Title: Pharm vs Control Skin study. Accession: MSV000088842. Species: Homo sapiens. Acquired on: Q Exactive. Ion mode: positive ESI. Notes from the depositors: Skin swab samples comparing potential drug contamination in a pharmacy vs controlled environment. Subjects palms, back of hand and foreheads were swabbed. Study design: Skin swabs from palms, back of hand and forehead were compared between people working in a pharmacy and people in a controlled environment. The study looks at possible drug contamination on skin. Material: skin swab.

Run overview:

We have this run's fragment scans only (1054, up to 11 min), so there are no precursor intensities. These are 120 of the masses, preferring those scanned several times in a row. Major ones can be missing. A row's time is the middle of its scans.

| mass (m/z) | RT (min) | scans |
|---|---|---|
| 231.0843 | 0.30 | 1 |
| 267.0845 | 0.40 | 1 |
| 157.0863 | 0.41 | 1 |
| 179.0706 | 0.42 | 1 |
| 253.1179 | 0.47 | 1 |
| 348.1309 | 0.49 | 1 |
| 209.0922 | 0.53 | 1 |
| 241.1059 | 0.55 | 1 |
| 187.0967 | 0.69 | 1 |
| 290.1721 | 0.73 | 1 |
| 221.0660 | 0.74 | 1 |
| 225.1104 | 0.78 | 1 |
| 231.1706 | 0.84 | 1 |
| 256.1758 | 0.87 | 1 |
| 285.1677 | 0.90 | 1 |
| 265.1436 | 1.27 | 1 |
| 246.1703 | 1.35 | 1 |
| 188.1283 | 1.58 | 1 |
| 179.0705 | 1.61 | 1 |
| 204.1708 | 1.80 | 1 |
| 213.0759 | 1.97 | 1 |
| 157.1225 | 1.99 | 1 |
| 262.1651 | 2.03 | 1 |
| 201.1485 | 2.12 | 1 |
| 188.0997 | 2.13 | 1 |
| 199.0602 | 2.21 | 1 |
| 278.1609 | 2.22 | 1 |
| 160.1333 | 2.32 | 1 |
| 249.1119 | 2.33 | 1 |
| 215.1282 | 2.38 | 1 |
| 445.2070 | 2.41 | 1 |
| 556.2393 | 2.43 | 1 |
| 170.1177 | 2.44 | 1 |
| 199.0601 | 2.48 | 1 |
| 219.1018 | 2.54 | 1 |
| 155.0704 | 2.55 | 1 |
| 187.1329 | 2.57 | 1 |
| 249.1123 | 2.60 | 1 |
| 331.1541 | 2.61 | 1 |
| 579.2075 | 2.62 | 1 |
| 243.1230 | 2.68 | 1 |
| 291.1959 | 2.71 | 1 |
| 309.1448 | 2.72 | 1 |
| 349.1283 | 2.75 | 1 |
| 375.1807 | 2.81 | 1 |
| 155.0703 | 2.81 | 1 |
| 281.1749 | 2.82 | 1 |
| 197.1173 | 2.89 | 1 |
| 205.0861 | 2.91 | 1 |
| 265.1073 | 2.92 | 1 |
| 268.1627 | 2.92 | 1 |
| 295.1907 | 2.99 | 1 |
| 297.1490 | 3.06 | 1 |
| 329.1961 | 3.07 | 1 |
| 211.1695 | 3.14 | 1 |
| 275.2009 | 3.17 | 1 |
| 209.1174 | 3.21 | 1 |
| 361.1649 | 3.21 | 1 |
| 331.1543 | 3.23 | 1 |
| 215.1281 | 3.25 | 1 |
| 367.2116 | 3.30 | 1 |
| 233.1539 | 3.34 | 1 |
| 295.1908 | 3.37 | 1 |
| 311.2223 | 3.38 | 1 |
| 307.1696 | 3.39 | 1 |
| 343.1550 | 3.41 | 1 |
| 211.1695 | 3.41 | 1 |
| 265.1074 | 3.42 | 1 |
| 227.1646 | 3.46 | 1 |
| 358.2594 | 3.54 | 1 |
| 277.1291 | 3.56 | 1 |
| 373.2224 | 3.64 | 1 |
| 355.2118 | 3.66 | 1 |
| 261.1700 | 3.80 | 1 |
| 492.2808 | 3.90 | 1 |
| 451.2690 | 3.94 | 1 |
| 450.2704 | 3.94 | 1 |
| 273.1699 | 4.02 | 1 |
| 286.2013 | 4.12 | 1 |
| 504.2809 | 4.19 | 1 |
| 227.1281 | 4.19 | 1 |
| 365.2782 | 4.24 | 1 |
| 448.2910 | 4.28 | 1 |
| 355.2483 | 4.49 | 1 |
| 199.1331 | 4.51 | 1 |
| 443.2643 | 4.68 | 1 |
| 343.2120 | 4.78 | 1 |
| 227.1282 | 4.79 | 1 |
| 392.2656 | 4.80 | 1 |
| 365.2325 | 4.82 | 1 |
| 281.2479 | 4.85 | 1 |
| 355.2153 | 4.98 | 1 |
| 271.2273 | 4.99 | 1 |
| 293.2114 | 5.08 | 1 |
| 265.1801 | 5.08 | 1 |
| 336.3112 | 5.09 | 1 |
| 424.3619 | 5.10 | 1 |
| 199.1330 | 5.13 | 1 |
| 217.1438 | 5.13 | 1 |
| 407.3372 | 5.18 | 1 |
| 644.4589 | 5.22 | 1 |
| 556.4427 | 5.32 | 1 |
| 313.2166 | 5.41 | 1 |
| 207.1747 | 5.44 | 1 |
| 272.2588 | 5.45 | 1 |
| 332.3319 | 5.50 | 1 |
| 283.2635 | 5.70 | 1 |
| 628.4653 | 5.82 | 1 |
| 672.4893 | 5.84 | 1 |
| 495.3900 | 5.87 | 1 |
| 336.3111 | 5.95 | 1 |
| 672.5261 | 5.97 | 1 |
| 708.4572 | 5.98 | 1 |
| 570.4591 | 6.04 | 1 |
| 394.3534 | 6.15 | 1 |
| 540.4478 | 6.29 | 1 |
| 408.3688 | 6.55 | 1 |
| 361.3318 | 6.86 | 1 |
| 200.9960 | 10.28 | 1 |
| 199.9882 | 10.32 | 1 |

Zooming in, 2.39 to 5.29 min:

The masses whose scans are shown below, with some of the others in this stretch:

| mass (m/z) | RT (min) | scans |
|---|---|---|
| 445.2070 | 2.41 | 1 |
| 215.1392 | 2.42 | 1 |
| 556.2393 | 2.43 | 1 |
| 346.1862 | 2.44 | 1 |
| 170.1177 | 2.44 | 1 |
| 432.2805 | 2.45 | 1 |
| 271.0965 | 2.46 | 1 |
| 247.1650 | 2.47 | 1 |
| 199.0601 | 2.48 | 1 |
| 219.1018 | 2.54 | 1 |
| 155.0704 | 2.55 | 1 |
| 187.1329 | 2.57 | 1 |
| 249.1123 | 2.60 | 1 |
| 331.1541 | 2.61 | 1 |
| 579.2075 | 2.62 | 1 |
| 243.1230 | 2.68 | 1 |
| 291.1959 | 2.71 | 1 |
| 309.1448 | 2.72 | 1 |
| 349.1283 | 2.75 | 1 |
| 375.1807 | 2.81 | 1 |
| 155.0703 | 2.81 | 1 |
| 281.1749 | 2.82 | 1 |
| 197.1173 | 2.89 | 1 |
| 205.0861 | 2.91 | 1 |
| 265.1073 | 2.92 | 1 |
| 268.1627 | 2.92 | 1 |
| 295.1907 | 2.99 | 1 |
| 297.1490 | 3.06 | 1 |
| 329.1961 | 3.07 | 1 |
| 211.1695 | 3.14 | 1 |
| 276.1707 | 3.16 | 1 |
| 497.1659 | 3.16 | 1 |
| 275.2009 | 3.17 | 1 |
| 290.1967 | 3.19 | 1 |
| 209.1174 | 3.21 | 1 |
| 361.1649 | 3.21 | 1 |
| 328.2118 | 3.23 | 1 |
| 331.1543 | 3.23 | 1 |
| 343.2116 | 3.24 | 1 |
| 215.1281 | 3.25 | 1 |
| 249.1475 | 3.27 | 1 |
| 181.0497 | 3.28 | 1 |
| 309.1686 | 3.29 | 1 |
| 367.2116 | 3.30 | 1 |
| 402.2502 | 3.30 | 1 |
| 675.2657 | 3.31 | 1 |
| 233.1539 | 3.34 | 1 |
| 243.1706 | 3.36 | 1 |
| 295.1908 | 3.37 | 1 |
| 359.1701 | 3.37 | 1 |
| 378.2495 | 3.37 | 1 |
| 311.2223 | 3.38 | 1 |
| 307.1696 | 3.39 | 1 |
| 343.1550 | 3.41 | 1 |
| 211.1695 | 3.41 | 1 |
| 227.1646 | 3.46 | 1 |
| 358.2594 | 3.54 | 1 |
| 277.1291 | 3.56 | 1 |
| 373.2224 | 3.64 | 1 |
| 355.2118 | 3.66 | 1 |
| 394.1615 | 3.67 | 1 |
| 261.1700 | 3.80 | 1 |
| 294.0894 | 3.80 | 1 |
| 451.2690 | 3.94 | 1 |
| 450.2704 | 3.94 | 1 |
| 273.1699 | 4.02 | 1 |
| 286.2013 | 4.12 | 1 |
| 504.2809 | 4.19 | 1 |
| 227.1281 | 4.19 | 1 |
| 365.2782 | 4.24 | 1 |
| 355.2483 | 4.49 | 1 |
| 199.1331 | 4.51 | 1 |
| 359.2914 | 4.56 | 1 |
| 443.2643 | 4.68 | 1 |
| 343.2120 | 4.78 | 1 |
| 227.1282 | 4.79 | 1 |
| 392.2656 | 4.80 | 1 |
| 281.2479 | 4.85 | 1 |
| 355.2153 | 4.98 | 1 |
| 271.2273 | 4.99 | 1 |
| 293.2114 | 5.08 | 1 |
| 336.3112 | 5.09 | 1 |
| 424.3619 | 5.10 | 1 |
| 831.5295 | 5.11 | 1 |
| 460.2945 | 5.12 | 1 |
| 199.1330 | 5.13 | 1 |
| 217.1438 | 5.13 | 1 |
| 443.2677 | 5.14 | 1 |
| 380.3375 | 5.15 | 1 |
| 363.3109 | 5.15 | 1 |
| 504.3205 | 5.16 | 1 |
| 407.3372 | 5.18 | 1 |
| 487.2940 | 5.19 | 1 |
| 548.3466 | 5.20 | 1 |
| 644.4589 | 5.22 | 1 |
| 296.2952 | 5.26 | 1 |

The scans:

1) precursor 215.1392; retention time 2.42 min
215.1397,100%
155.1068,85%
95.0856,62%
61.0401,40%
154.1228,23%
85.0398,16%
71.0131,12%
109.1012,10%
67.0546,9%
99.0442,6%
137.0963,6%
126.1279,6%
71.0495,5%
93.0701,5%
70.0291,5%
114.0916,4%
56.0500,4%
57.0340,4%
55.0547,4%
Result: Tentatively Dethiobiotin, CC1NC(=O)NC1CCCCCC(=O)O (C10H18N2O3, [M+H]+).
Peak assignments:
- 55.0547 C4H7+
- 56.0500 C3H6N+
- 57.0340 C3H5O+
- 67.0546 C5H7+
- 70.0291 C3H4NO+
- 71.0131 C3H3O2+
- 71.0495 C4H7O+
- 85.0398 C3H5N2O+
- 93.0701 C7H9+
- 95.0856 C7H11+
- 99.0442 C5H7O2+
- 109.1012 C8H13+
- 114.0916 C6H12NO+
- 126.1279 C8H16N+ loss of C2H3NO3
- 137.0963 C9H13O+ loss of CH6N2O2
- 154.1228 C9H16NO+ loss of CH3NO2
- 155.1068 C9H15O2+ loss of CH4N2O
- 215.1397 C10H19N2O3+ (precursor)
Possible structures for C10H18N2O3 [M+H]+ (probability):
- Dethiobiotin, CC1NC(=O)NC1CCCCCC(=O)O 0.59
- none of these 0.41

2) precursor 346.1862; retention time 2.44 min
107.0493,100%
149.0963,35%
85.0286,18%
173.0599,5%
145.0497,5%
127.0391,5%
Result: [M+NH4]+ of C16H24O7; probably Rhododendrin, CC(CCc1ccc(O)cc1)OC1OC(CO)C(O)C(O)C1O or a near isomer. Class: Fatty Acyls.
Peak assignments:
- 85.0286 C4H5O2+
- 107.0493 C7H7O+
- 127.0391 C6H7O3+
- 145.0497 C6H9O4+
- 149.0963 C10H13O+
- 173.0599 C11H9O2+

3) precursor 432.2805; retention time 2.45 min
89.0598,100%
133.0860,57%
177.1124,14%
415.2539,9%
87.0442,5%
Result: Likely Nonaethylene glycol, OCCOCCOCCOCCOCCOCCOCCOCCOCCO (C18H38O10, [M+NH4]+). Class: Organooxygen compounds.
Peak assignments:
- 87.0442 C4H7O2+
- 89.0598 C4H9O2+ (*CCOCCO)
- 133.0860 C6H13O3+ (*CCOCCOCCO)
- 177.1124 C8H17O4+ (*CCOCCOCCOCCO)
- 415.2539 C18H39O10+ loss of NH3
Possible structures for C18H38O10 [M+NH4]+ (probability):
- Nonaethylene glycol, OCCOCCOCCOCCOCCOCCOCCOCCOCCO 0.88
- none of these 0.12

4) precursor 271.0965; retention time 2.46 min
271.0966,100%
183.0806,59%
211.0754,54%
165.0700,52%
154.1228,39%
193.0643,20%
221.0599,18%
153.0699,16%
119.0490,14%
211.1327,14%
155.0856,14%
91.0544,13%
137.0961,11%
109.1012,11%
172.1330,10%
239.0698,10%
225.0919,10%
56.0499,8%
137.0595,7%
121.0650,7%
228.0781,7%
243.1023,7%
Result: [M+H]+ of C16H14O4; a weak lead is COc1cc(C=Cc2ccc(O)c(C=O)c2)ccc1O or something close to it. Class: Stilbenes.
Peak assignments:
- 91.0544 C7H7+
- 119.0490 C8H7O+
- 121.0650 C8H9O+
- 137.0595 C8H9O2+
- 153.0699 C12H9+
- 155.0856 C12H11+
- 165.0700 C13H9+
- 183.0806 C13H11O+ loss of C3H4O3
- 193.0643 C14H9O+ loss of C2H6O3
- 211.0754 C14H11O2+ loss of C2H4O2
- 221.0599 C15H9O2+
- 225.0919 C15H13O2+ loss of CH2O2
- 228.0781 C14H12O3+•
- 239.0698 C15H11O3+ loss of CH4O
- 243.1023 C15H15O3+ loss of CO
- 271.0966 C16H15O4+ (precursor)
Possible structures for C16H14O4 [M+H]+ (probability):
- COc1cc(C=Cc2ccc(O)c(C=O)c2)ccc1O 0.12
- COc1cc(C=Cc2ccc(O)cc2)cc(C=O)c1O (in silico) 0.05
- none of these 0.83

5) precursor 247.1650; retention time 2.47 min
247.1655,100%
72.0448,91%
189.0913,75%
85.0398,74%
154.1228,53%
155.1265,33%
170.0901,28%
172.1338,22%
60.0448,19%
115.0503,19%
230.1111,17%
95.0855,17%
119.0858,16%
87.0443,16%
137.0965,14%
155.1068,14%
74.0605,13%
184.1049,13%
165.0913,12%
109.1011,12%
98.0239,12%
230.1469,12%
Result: Precursor loses C2H5NO2 to 172.1338. Low-mass fragments fit 172.1338 C9H18NO2+, 155.1068 C9H15O2+, 154.1228 C9H16NO+, 115.0503 C4H7N2O2+, 109.1011 C8H13+, 95.0855 C7H11+, 87.0443 C4H7O2+, 85.0398 C3H5N2O+, 74.0605 C3H8NO+, 72.0448 C3H6NO+, 60.0448 C2H6NO+.

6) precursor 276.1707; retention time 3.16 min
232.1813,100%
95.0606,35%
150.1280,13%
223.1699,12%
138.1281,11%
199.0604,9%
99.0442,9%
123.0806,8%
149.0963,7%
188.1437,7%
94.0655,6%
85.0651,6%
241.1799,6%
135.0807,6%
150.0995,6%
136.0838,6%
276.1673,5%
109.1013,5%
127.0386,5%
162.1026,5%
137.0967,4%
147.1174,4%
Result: Ion formula probably C15H22N3O2+.
Peak assignments:
- 85.0651 C5H9O+
- 94.0655 C6H8N+
- 95.0606 C5H7N2+
- 99.0442 C5H7O2+
- 109.1013 C8H13+
- 123.0806 C8H11O+
- 135.0807 C9H11O+
- 137.0967 C9H13O+
- 138.1281 C9H16N+
- 147.1174 C11H15+
- 149.0963 C10H13O+
- 150.1280 C10H16N+
- 162.1026 C9H12N3+
- 188.1437 C13H18N+ loss of C2H4N2O2
- 232.1813 C14H22N3+ loss of CO2

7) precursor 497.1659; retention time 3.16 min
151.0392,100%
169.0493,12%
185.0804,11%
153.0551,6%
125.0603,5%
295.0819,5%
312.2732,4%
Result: [M+H]+ of C23H28O12; a weak lead is COc1cc(C(=O)OCC2OC(Oc3cc(OC)c(OC)c(OC)c3)C(O)C(O)C2O)ccc1O or something close to it. Class: Tannins.
Peak assignments:
- 125.0603 C7H9O2+
- 151.0392 C8H7O3+
- 153.0551 C8H9O3+
- 169.0493 C8H9O4+
- 185.0804 C9H13O4+
- 295.0819 C14H15O7+

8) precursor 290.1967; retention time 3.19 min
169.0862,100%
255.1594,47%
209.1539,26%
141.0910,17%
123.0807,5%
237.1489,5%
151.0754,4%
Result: C14H28NO5+; most likely C14H24O5 as [M+NH4]+. No structure assigned. Much of the strong signal is not assigned to this ion.

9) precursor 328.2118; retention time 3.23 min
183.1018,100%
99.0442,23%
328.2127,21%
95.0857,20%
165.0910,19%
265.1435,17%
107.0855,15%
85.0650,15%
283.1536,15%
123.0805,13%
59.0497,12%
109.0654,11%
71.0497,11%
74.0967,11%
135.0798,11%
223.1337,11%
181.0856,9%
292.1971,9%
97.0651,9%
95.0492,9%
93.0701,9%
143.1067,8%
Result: Ion formula probably C17H30NO5+.
Peak assignments:
- 59.0497 C3H7O+
- 71.0497 C4H7O+
- 85.0650 C5H9O+
- 93.0701 C7H9+
- 95.0492 C6H7O+
- 95.0857 C7H11+
- 97.0651 C6H9O+
- 99.0442 C5H7O2+
- 107.0855 C8H11+
- 109.0654 C7H9O+
- 123.0805 C8H11O+
- 135.0798 C9H11O+
- 143.1067 C8H15O2+
- 165.0910 C10H13O2+
- 181.0856 C10H13O3+
- 183.1018 C10H15O3+
- 223.1337 C13H19O3+
- 265.1435 C15H21O4+
- 283.1536 C15H23O5+ loss of C2H7N
- 328.2127 C17H30NO5+ (precursor)

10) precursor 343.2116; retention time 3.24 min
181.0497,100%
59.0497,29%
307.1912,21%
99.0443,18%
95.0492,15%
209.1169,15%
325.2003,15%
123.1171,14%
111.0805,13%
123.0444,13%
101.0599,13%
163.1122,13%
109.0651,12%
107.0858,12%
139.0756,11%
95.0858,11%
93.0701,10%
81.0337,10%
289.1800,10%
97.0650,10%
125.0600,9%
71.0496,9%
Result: C18H31O6+; most likely C18H30O6 as [M+H]+. No structure assigned.
Peak assignments:
- 59.0497 C3H7O+
- 71.0496 C4H7O+
- 81.0337 C5H5O+
- 93.0701 C7H9+
- 95.0492 C6H7O+
- 95.0858 C7H11+
- 97.0650 C6H9O+
- 99.0443 C5H7O2+
- 101.0599 C5H9O2+
- 107.0858 C8H11+
- 109.0651 C7H9O+
- 111.0805 C7H11O+
- 123.0444 C7H7O2+
- 123.1171 C9H15+
- 125.0600 C7H9O2+
- 139.0756 C8H11O2+
- 163.1122 C11H15O+
- 181.0497 C9H9O4+
- 209.1169 C12H17O3+
- 289.1800 C18H25O3+ loss of 3 H2O
- 307.1912 C18H27O4+ loss of 2 H2O

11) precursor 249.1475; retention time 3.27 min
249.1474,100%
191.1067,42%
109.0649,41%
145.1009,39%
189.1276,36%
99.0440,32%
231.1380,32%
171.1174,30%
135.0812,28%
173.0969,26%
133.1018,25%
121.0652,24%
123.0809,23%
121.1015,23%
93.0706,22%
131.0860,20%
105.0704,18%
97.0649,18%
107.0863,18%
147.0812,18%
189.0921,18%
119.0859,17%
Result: Precursor loses H2O to 231.1380, C2H4O2 to 189.1276. Low-mass fragments fit 171.1174 C13H15+, 133.1018 C10H13+, 131.0860 C10H11+, 123.0809 C8H11O+, 121.1015 C9H13+, 121.0652 C8H9O+, 119.0859 C9H11+, 109.0649 C7H9O+, 105.0704 C8H9+, 99.0440 C5H7O2+, 97.0649 C6H9O+.

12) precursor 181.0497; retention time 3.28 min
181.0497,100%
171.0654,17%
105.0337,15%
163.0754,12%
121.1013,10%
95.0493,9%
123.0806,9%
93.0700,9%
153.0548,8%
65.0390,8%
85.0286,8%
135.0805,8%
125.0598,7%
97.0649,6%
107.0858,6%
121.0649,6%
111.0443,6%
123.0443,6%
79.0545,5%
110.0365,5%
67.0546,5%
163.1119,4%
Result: The ion is C9H9O4+.
Peak assignments:
- 65.0390 C5H5+
- 67.0546 C5H7+
- 79.0545 C6H7+
- 85.0286 C4H5O2+ loss of C5H4O2
- 93.0700 C7H9+ loss of C2O4
- 95.0493 C6H7O+ loss of C3H2O3
- 97.0649 C6H9O+ loss of C3O3
- 105.0337 C7H5O+ loss of C2H4O3
- 110.0365 C6H6O2+•
- 111.0443 C6H7O2+ loss of C3H2O2
- 123.0443 C7H7O2+ loss of C2H2O2
- 125.0598 C7H9O2+ loss of C2O2
- 153.0548 C8H9O3+ loss of CO
- 181.0497 C9H9O4+ (precursor)

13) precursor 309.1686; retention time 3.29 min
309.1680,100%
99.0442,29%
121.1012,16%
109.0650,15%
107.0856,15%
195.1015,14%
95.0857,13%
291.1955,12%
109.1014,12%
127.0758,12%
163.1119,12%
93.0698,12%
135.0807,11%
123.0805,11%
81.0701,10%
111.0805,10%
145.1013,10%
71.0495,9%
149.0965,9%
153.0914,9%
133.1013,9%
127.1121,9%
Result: Low-mass fragments fit 163.1119 C11H15O+, 153.0914 C9H13O2+, 149.0965 C10H13O+, 145.1013 C11H13+, 135.0807 C9H11O+, 133.1013 C10H13+, 127.1121 C8H15O+, 127.0758 C7H11O2+, 123.0805 C8H11O+, 121.1012 C9H13+, 111.0805 C7H11O+, 109.1014 C8H13+, 109.0650 C7H9O+, 107.0856 C8H11+, 99.0442 C5H7O2+, 95.0857 C7H11+, 93.0698 C7H9+, 81.0701 C6H9+, 71.0495 C4H7O+.

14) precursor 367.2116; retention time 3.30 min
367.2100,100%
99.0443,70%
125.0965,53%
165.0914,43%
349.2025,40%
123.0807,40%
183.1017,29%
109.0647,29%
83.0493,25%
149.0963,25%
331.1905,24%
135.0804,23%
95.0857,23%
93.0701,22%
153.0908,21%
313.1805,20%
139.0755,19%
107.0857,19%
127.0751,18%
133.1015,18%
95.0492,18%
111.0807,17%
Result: The ion is C20H31O6+. This scan alone may not settle the call.
Peak assignments:
- 83.0493 C5H7O+
- 93.0701 C7H9+
- 95.0492 C6H7O+
- 95.0857 C7H11+
- 99.0443 C5H7O2+
- 107.0857 C8H11+
- 109.0647 C7H9O+
- 111.0807 C7H11O+
- 123.0807 C8H11O+
- 125.0965 C8H13O+
- 127.0751 C7H11O2+
- 133.1015 C10H13+
- 135.0804 C9H11O+
- 139.0755 C8H11O2+
- 149.0963 C10H13O+
- 153.0908 C9H13O2+
- 165.0914 C10H13O2+
- 183.1017 C10H15O3+
- 313.1805 C20H25O3+ loss of 3 H2O
- 331.1905 C20H27O4+ loss of 2 H2O
- 349.2025 C20H29O5+ loss of H2O
- 367.2100 C20H31O6+ (precursor)

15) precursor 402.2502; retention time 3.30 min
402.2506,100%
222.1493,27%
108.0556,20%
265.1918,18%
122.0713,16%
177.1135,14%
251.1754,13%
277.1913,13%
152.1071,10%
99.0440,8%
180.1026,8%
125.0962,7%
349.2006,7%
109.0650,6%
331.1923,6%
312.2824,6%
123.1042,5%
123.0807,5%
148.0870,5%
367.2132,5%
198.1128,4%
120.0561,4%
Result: [M+H]+ of C21H31N5O3; a weak lead is O=C1CC2(CCCC2)CC(=O)N1CCCC[N+]1([O-])CCN(c2ncccn2)CC1 or something close to it.
Peak assignments:
- 99.0440 C5H7O2+
- 108.0556 C5H6N3+
- 109.0650 C7H9O+
- 120.0561 C6H6N3+
- 122.0713 C6H8N3+
- 123.0807 C8H11O+
- 125.0962 C8H13O+
- 148.0870 C8H10N3+
- 152.1071 C9H14NO+
- 180.1026 C10H14NO2+
- 198.1128 C10H16NO3+
- 222.1493 C13H20NO2+
- 251.1754 C14H23N2O2+
- 265.1918 C15H25N2O2+
- 277.1913 C16H25N2O2+
- 331.1923 C21H23N4+
- 367.2132 C21H27N4O2+ loss of H2O + NH3
- 402.2506 C21H32N5O3+ (precursor)
Possible structures for C21H31N5O3 [M+H]+ (probability):
- O=C1CC2(CCCC2)CC(=O)N1CCCC[N+]1([O-])CCN(c2ncccn2)CC1 0.35
- O=C1CC2(CCCC2)CC(=O)N1CCCCN1CC[N+]([O-])(c2ncccn2)CC1 0.07
- none of these 0.58

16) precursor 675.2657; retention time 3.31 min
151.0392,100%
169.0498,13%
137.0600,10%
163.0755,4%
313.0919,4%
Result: [M+H]+ of C34H42O14; a weak lead is COc1cc(CC(CO)C(CO)Cc2ccc(OC3OC(COC(=O)c4ccc(O)c(OC)c4)C(O)C(O)C3O)c(OC)c2)ccc1O or something close to it. Class: Lignan glycosides.
Peak assignments:
- 137.0600 C8H9O2+
- 151.0392 C8H7O3+
- 163.0755 C10H11O2+
- 169.0498 C8H9O4+
- 313.0919 C14H17O8+
Possible structures for C34H42O14 [M+H]+ (probability):
- COc1cc(CC(CO)C(CO)Cc2ccc(OC3OC(COC(=O)c4ccc(O)c(OC)c4)C(O)C(O)C3O)c(OC)c2)ccc1O 0.41
- none of these 0.59

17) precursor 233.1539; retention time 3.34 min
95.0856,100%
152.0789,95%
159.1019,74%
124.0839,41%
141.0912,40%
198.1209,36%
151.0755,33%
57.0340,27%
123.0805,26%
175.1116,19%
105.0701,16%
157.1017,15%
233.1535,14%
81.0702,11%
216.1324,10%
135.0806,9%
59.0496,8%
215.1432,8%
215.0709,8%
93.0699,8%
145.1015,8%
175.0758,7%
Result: Ion formula probably C15H21O2+.
Peak assignments:
- 57.0340 C3H5O+
- 59.0496 C3H7O+
- 81.0702 C6H9+
- 93.0699 C7H9+
- 95.0856 C7H11+
- 105.0701 C8H9+
- 123.0805 C8H11O+
- 135.0806 C9H11O+ loss of C6H10O
- 141.0912 C8H13O2+ loss of C7H8
- 145.1015 C11H13+ loss of C4H8O2
- 151.0755 C9H11O2+ loss of C6H10
- 157.1017 C12H13+ loss of C3H8O2
- 175.0758 C11H11O2+ loss of C4H10
- 175.1116 C12H15O+ loss of C3H6O
- 215.1432 C15H19O+ loss of H2O
- 233.1535 C15H21O2+ (precursor)

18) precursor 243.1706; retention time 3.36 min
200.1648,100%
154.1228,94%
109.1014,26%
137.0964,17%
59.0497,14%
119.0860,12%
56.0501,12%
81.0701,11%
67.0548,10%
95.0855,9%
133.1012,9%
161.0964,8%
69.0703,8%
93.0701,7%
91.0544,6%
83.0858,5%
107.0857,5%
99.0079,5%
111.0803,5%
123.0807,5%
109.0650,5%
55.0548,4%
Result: Ion formula probably C12H23N2O3+.
Peak assignments:
- 55.0548 C4H7+
- 56.0501 C3H6N+
- 59.0497 C3H7O+
- 67.0548 C5H7+
- 69.0703 C5H9+
- 81.0701 C6H9+
- 83.0858 C6H11+
- 91.0544 C7H7+
- 93.0701 C7H9+
- 95.0855 C7H11+
- 99.0079 C4H3O3+
- 107.0857 C8H11+
- 109.0650 C7H9O+
- 109.1014 C8H13+
- 111.0803 C7H11O+
- 119.0860 C9H11+
- 123.0807 C8H11O+
- 133.1012 C10H13+
- 137.0964 C9H13O+
- 154.1228 C9H16NO+ loss of C3H7NO2
- 161.0964 C11H13O+
- 200.1648 C11H22NO2+ loss of HNCO

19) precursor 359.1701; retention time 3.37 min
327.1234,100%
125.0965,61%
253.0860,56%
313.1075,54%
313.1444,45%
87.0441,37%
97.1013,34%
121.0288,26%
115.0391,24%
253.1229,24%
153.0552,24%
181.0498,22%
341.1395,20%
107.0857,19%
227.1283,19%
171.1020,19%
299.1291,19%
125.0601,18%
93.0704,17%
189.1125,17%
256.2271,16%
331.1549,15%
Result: Ion formula probably C17H27O8+. This scan alone may not settle the call.
Peak assignments:
- 87.0441 C4H7O2+
- 93.0704 C7H9+
- 97.1013 C7H13+
- 107.0857 C8H11+
- 115.0391 C5H7O3+
- 121.0288 C7H5O2+
- 125.0601 C7H9O2+
- 125.0965 C8H13O+
- 153.0552 C8H9O3+
- 171.1020 C9H15O3+
- 181.0498 C9H9O4+
- 189.1125 C9H17O4+
- 227.1283 C12H19O4+

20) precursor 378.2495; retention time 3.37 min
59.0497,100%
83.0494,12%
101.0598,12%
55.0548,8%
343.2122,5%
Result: C18H36NO7+; most likely C18H32O7 as [M+NH4]+. No structure assigned.
Peak assignments:
- 55.0548 C4H7+
- 59.0497 C3H7O+
- 83.0494 C5H7O+
- 101.0598 C5H9O2+
- 343.2122 C18H31O6+ loss of H2O + NH3

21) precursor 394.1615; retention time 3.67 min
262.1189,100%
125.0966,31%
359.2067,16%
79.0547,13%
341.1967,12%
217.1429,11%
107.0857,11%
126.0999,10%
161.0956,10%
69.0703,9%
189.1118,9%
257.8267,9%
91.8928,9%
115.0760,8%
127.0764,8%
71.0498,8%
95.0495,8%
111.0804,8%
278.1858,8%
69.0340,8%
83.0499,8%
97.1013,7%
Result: Precursor loses C5H8O4 to 262.1189. Low-mass fragments fit 125.0966 C8H13O+, 111.0804 C7H11O+, 107.0857 C8H11+, 97.1013 C7H13+, 95.0495 C6H7O+, 79.0547 C6H7+, 69.0703 C5H9+, 69.0340 C4H5O+. Candidate ion formulas, none certain: C18H24N3O7+, score 0.32.

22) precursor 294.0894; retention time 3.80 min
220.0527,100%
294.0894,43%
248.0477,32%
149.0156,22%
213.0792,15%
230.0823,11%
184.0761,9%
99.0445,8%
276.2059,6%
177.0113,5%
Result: C15H17ClNO3+; most likely C15H16ClNO3 as [M+H]+. No structure assigned.
Peak assignments:
- 99.0445 C5H7O2+
- 149.0156 C9H6Cl+
- 177.0113 C10H6ClO+
- 184.0761 C12H10NO+
- 213.0792 C13H11NO2+•
- 220.0527 C12H11ClNO+ loss of C3H6O2
- 230.0823 C13H12NO3+ loss of C2H5Cl
- 248.0477 C13H11ClNO2+ loss of C2H6O
- 294.0894 C15H17ClNO3+ (precursor)

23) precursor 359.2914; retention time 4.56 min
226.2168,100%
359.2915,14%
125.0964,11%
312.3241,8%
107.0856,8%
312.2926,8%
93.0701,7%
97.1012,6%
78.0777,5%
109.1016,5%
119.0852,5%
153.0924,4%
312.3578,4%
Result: C19H39N2O4+; most likely C19H38N2O4 as [M+H]+. No structure assigned. This scan alone may not settle the call.
Peak assignments:
- 93.0701 C7H9+
- 97.1012 C7H13+
- 107.0856 C8H11+
- 109.1016 C8H13+
- 119.0852 C9H11+
- 125.0964 C8H13O+
- 226.2168 C14H28NO+
- 359.2915 C19H39N2O4+ (precursor)

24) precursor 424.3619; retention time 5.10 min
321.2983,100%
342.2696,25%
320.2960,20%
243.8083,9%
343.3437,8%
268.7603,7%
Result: Ion formula probably C25H47N2O3+. The selected precursor is its M+1 isotope peak.

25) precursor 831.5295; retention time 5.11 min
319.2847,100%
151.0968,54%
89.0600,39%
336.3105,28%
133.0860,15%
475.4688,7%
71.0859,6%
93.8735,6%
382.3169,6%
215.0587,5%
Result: Low-mass fragments fit 151.0968 C6H15O4+, 133.0860 C6H13O3+, 89.0600 C4H9O2+, 71.0859 C5H11+. Often a marker: 89.0600 (polyethylene glycol unit); isomers are possible.

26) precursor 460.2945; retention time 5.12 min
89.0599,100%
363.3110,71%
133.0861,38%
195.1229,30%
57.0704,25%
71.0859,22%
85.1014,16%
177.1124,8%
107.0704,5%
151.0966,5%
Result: [M+NH4]+ of C20H42O8S; probably CCCCCCCCCCCCOCCOCCOCCOCCOS(=O)(=O)O or a near isomer. Class: Organic sulfuric acids and derivatives.
Peak assignments:
- 57.0704 C4H9+
- 71.0859 C5H11+
- 85.1014 C6H13+
- 89.0599 C4H9O2+
- 107.0704 C4H11O3+
- 133.0861 C6H13O3+
- 151.0966 C6H15O4+
- 177.1124 C8H17O4+
- 195.1229 C8H19O5+
- 363.3110 C20H43O5+ loss of H3NO3S

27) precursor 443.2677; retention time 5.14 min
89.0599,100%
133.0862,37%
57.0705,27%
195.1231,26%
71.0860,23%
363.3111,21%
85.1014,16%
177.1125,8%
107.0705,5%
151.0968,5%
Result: Elutes with scan 26, and together they fit one molecule, C20H42O8S, as [M+NH4]+ there and [M+H]+ here. [M+H]+ of C20H42O8S; a weak lead is CCCCCCCCCCCCOCCOCCOCCOCCOS(=O)(=O)O or something close to it. Class: Organic sulfuric acids and derivatives.
Peak assignments:
- 57.0705 C4H9+
- 71.0860 C5H11+
- 85.1014 C6H13+
- 89.0599 C4H9O2+
- 107.0705 C4H11O3+
- 133.0862 C6H13O3+
- 151.0968 C6H15O4+
- 177.1125 C8H17O4+
- 195.1231 C8H19O5+
- 363.3111 C20H43O5+ loss of SO3

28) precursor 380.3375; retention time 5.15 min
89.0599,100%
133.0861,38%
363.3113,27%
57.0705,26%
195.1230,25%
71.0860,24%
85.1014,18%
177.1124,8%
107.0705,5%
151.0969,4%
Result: [M+NH4]+ of C20H42O5; probably 3,6,9,12-Tetraoxatetracosan-1-ol, CCCCCCCCCCCCOCCOCCOCCOCCO or a near isomer. Class: Organooxygen compounds.
Peak assignments:
- 57.0705 C4H9+
- 71.0860 C5H11+
- 85.1014 C6H13+
- 107.0705 C4H11O3+
- 151.0969 C6H15O4+
- 195.1230 C8H19O5+
- 363.3113 C20H43O5+ loss of NH3

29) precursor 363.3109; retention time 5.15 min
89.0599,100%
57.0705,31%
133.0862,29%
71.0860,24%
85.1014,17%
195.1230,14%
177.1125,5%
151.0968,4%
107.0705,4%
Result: Elutes with scan 28, and together they fit one molecule, C20H42O5, as [M+NH4]+ there and [M+H]+ here. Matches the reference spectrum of 3,6,9,12-Tetraoxatetracosan-1-ol. Formula C20H42O5, ion [M+H]+, structure CCCCCCCCCCCCOCCOCCOCCOCCO. Branching and double-bond position are not determined by this spectrum.
Peak assignments:
- 57.0705 C4H9+
- 71.0860 C5H11+
- 85.1014 C6H13+
- 107.0705 C4H11O3+
- 151.0968 C6H15O4+
- 195.1230 C8H19O5+

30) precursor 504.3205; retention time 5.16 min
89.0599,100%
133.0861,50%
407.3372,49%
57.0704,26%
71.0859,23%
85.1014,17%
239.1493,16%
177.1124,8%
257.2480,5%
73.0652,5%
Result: [M+NH4]+ of C22H46O9S; probably C12-alkyl-5-ethoxy-sulfate, CCCCCCCCCCCCOCCOCCOCCOCCOCCOS(=O)(=O)O or a near isomer. Class: Organic sulfuric acids and derivatives.
Peak assignments:
- 57.0704 C4H9+
- 71.0859 C5H11+
- 73.0652 C4H9O+
- 85.1014 C6H13+
- 89.0599 C4H9O2+
- 133.0861 C6H13O3+
- 177.1124 C8H17O4+
- 239.1493 C10H23O6+
- 257.2480 C16H33O2+
- 407.3372 C22H47O6+ loss of H3NO3S

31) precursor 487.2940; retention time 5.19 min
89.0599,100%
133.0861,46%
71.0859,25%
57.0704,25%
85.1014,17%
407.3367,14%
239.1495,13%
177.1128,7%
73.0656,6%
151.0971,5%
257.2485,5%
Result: Appears at about the same time as scan 30, and together they fit one molecule, C22H46O9S, as [M+NH4]+ there and [M+H]+ here. [M+H]+ of C22H46O9S; a weak lead is C12-alkyl-5-ethoxy-sulfate, CCCCCCCCCCCCOCCOCCOCCOCCOCCOS(=O)(=O)O or something close to it. Class: Organic sulfuric acids and derivatives.
Peak assignments:
- 57.0704 C4H9+
- 71.0859 C5H11+
- 73.0656 C4H9O+
- 85.1014 C6H13+
- 89.0599 C4H9O2+
- 133.0861 C6H13O3+
- 151.0971 C6H15O4+
- 177.1128 C8H17O4+
- 239.1495 C10H23O6+
- 257.2485 C16H33O2+
- 407.3367 C22H47O6+ loss of SO3

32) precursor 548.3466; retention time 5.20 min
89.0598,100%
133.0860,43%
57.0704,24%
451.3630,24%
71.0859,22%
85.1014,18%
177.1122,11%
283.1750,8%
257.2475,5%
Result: [M+NH4]+ of C24H50O10S; a weak lead is CCCCCCCCCCCCOCCOCCOCCOCCOCCOCCOS(=O)(=O)O or something close to it. Class: Organic sulfuric acids and derivatives.
Peak assignments:
- 57.0704 C4H9+
- 71.0859 C5H11+
- 85.1014 C6H13+
- 89.0598 C4H9O2+
- 133.0860 C6H13O3+
- 177.1122 C8H17O4+
- 257.2475 C16H33O2+
- 283.1750 C12H27O7+
- 451.3630 C24H51O7+ loss of H3NO3S

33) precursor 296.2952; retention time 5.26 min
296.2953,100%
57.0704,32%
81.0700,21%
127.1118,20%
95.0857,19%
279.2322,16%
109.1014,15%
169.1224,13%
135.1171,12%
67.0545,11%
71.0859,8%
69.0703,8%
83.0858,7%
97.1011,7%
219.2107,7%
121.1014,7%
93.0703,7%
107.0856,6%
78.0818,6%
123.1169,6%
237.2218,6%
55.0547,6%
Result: The ion is C19H38NO+. This scan alone may not settle the call.
Peak assignments:
- 55.0547 C4H7+
- 57.0704 C4H9+
- 67.0545 C5H7+
- 69.0703 C5H9+
- 71.0859 C5H11+
- 81.0700 C6H9+
- 83.0858 C6H11+
- 93.0703 C7H9+
- 95.0857 C7H11+
- 97.1011 C7H13+
- 107.0856 C8H11+
- 109.1014 C8H13+
- 121.1014 C9H13+
- 123.1169 C9H15+
- 127.1118 C8H15O+
- 135.1171 C10H15+
- 219.2107 C16H27+
- 237.2218 C16H29O+ loss of C3H9N
- 296.2953 C19H38NO+ (precursor)

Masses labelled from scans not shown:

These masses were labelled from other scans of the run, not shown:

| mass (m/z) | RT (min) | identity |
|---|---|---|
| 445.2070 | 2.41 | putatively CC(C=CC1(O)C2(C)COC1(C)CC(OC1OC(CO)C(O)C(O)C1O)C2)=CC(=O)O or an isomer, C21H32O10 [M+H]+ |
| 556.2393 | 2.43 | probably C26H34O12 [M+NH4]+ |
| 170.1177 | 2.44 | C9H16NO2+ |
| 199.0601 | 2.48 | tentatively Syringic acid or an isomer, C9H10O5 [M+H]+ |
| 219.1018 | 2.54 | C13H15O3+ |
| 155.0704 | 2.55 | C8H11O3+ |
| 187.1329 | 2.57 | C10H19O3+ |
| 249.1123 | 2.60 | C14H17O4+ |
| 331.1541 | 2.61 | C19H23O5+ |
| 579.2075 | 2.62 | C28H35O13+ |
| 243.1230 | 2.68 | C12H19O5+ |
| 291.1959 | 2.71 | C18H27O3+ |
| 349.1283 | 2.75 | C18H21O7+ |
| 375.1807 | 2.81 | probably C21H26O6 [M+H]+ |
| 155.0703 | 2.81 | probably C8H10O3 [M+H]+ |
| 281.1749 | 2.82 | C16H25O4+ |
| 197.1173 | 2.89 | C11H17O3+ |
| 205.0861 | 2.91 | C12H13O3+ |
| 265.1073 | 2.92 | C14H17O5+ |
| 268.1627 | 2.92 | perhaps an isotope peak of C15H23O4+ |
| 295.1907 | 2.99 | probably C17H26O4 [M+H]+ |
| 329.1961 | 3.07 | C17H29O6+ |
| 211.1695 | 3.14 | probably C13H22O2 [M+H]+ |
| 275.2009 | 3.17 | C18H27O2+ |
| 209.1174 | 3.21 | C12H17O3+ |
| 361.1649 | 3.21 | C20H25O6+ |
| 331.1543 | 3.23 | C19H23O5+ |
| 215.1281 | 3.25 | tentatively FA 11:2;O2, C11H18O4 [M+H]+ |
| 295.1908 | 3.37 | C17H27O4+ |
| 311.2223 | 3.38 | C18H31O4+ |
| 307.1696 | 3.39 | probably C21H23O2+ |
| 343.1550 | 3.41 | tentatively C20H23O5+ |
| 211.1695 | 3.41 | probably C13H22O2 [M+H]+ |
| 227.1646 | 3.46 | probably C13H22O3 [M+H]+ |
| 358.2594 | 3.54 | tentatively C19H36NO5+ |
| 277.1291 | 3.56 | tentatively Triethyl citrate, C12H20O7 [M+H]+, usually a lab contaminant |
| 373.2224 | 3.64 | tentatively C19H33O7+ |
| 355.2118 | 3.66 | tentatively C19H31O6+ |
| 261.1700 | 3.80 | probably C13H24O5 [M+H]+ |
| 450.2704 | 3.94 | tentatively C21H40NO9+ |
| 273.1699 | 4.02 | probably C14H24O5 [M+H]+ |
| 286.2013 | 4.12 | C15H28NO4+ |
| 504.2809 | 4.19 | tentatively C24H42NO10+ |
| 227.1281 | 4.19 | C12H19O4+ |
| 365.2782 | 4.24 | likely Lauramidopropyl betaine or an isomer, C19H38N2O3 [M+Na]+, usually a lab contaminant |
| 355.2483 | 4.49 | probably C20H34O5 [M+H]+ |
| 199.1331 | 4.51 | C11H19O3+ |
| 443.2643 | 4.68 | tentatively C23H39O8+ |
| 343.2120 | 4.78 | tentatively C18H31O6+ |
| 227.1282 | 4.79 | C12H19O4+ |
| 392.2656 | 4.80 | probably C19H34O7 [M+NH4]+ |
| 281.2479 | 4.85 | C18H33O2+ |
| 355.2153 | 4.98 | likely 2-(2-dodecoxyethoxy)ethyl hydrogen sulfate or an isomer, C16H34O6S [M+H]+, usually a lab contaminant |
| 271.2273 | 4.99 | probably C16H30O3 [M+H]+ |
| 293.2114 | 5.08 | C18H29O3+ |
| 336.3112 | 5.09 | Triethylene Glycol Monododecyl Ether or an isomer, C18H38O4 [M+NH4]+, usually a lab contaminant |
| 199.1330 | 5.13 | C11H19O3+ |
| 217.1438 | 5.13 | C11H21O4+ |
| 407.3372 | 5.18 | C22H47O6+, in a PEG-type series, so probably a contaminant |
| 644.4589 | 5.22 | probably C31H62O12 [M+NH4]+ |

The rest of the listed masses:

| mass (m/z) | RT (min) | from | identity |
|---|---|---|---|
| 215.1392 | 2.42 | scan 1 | tentatively Dethiobiotin, C10H18N2O3 [M+H]+ |
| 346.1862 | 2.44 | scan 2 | likely Rhododendrin or an isomer, C16H24O7 [M+NH4]+ |
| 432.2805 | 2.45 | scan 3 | likely Nonaethylene glycol, C18H38O10 [M+NH4]+, usually a lab contaminant |
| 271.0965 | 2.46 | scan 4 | tentatively COc1cc(C=Cc2ccc(O)c(C=O)c2)ccc1O or an isomer, C16H14O4 [M+H]+ |
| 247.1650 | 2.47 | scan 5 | not assigned |
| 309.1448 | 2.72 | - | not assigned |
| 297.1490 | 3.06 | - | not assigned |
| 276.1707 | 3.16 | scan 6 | tentatively C15H22N3O2+ |
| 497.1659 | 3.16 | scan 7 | tentatively COc1cc(C(=O)OCC2OC(Oc3cc(OC)c(OC)c(OC)c3)C(O)C(O)C2O)ccc1O or an isomer, C23H28O12 [M+H]+ |
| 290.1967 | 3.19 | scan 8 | probably C14H24O5 [M+NH4]+ (the spectrum may be mixed) |
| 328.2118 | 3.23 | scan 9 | tentatively C17H30NO5+ |
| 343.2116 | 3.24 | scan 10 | probably C18H30O6 [M+H]+ |
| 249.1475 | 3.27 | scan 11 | not assigned |
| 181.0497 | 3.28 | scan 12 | C9H9O4+ |
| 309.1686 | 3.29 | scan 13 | not assigned |
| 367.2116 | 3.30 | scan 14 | probably C20H31O6+ |
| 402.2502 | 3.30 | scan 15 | tentatively O=C1CC2(CCCC2)CC(=O)N1CCCC[N+]1([O-])CCN(c2ncccn2)CC1 or an isomer, C21H31N5O3 [M+H]+ |
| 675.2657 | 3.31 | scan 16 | tentatively COc1cc(CC(CO)C(CO)Cc2ccc(OC3OC(COC(=O)c4ccc(O)c(OC)c4)C(O)C(O)C3O)c(OC)c2)ccc1O or an isomer, C34H42O14 [M+H]+ |
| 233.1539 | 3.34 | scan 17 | tentatively C15H21O2+ |
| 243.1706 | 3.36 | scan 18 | tentatively C12H23N2O3+ |
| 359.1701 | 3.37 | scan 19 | tentatively C17H27O8+ |
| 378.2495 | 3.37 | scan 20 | probably C18H32O7 [M+NH4]+ |
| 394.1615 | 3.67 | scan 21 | not assigned |
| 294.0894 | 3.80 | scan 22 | probably C15H16ClNO3 [M+H]+ |
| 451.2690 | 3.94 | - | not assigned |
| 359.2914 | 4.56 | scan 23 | probably C19H38N2O4 [M+H]+ |
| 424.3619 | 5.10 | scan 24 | perhaps an isotope peak of C25H47N2O3+ |
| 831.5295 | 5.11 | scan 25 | not assigned |
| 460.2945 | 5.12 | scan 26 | likely CCCCCCCCCCCCOCCOCCOCCOCCOS(=O)(=O)O or an isomer, C20H42O8S [M+NH4]+, usually a lab contaminant |
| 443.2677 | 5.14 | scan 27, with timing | probably [M+H]+ of the molecule that gives 460.2945 (likely CCCCCCCCCCCCOCCOCCOCCOCCOS(=O)(=O)O or an isomer), usually a lab contaminant |
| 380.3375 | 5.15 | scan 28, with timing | probably [M+NH4]+ of the molecule that gives 363.3109 (putatively 3,6,9,12-Tetraoxatetracosan-1-ol or an isomer), usually a lab contaminant |
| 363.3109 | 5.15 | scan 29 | putatively 3,6,9,12-Tetraoxatetracosan-1-ol or an isomer, C20H42O5 [M+H]+, usually a lab contaminant |
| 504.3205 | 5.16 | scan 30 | likely C12-alkyl-5-ethoxy-sulfate or an isomer, C22H46O9S [M+NH4]+, usually a lab contaminant |
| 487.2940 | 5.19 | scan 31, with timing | probably [M+H]+ of the molecule that gives 504.3205 (likely C12-alkyl-5-ethoxy-sulfate or an isomer), usually a lab contaminant |
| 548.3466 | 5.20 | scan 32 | tentatively CCCCCCCCCCCCOCCOCCOCCOCCOCCOCCOS(=O)(=O)O or an isomer, C24H50O10S [M+NH4]+, usually a lab contaminant |
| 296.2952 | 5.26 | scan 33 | probably C19H38NO+ |

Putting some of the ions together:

- At 5.12 min, 2 masses probably come from one molecule, likely CCCCCCCCCCCCOCCOCCOCCOCCOS(=O)(=O)O or an isomer (C20H42O8S), usually a lab contaminant: 460.2945 [M+NH4]+ and 443.2677 [M+H]+.
- At 5.15 min, 2 masses probably come from one molecule, putatively 3,6,9,12-Tetraoxatetracosan-1-ol or an isomer (C20H42O5), usually a lab contaminant: 363.3109 [M+H]+ and 380.3375 [M+NH4]+.
- At 5.16 min, 2 masses probably come from one molecule, likely C12-alkyl-5-ethoxy-sulfate or an isomer (C22H46O9S), usually a lab contaminant: 504.3205 [M+NH4]+ and 487.2940 [M+H]+.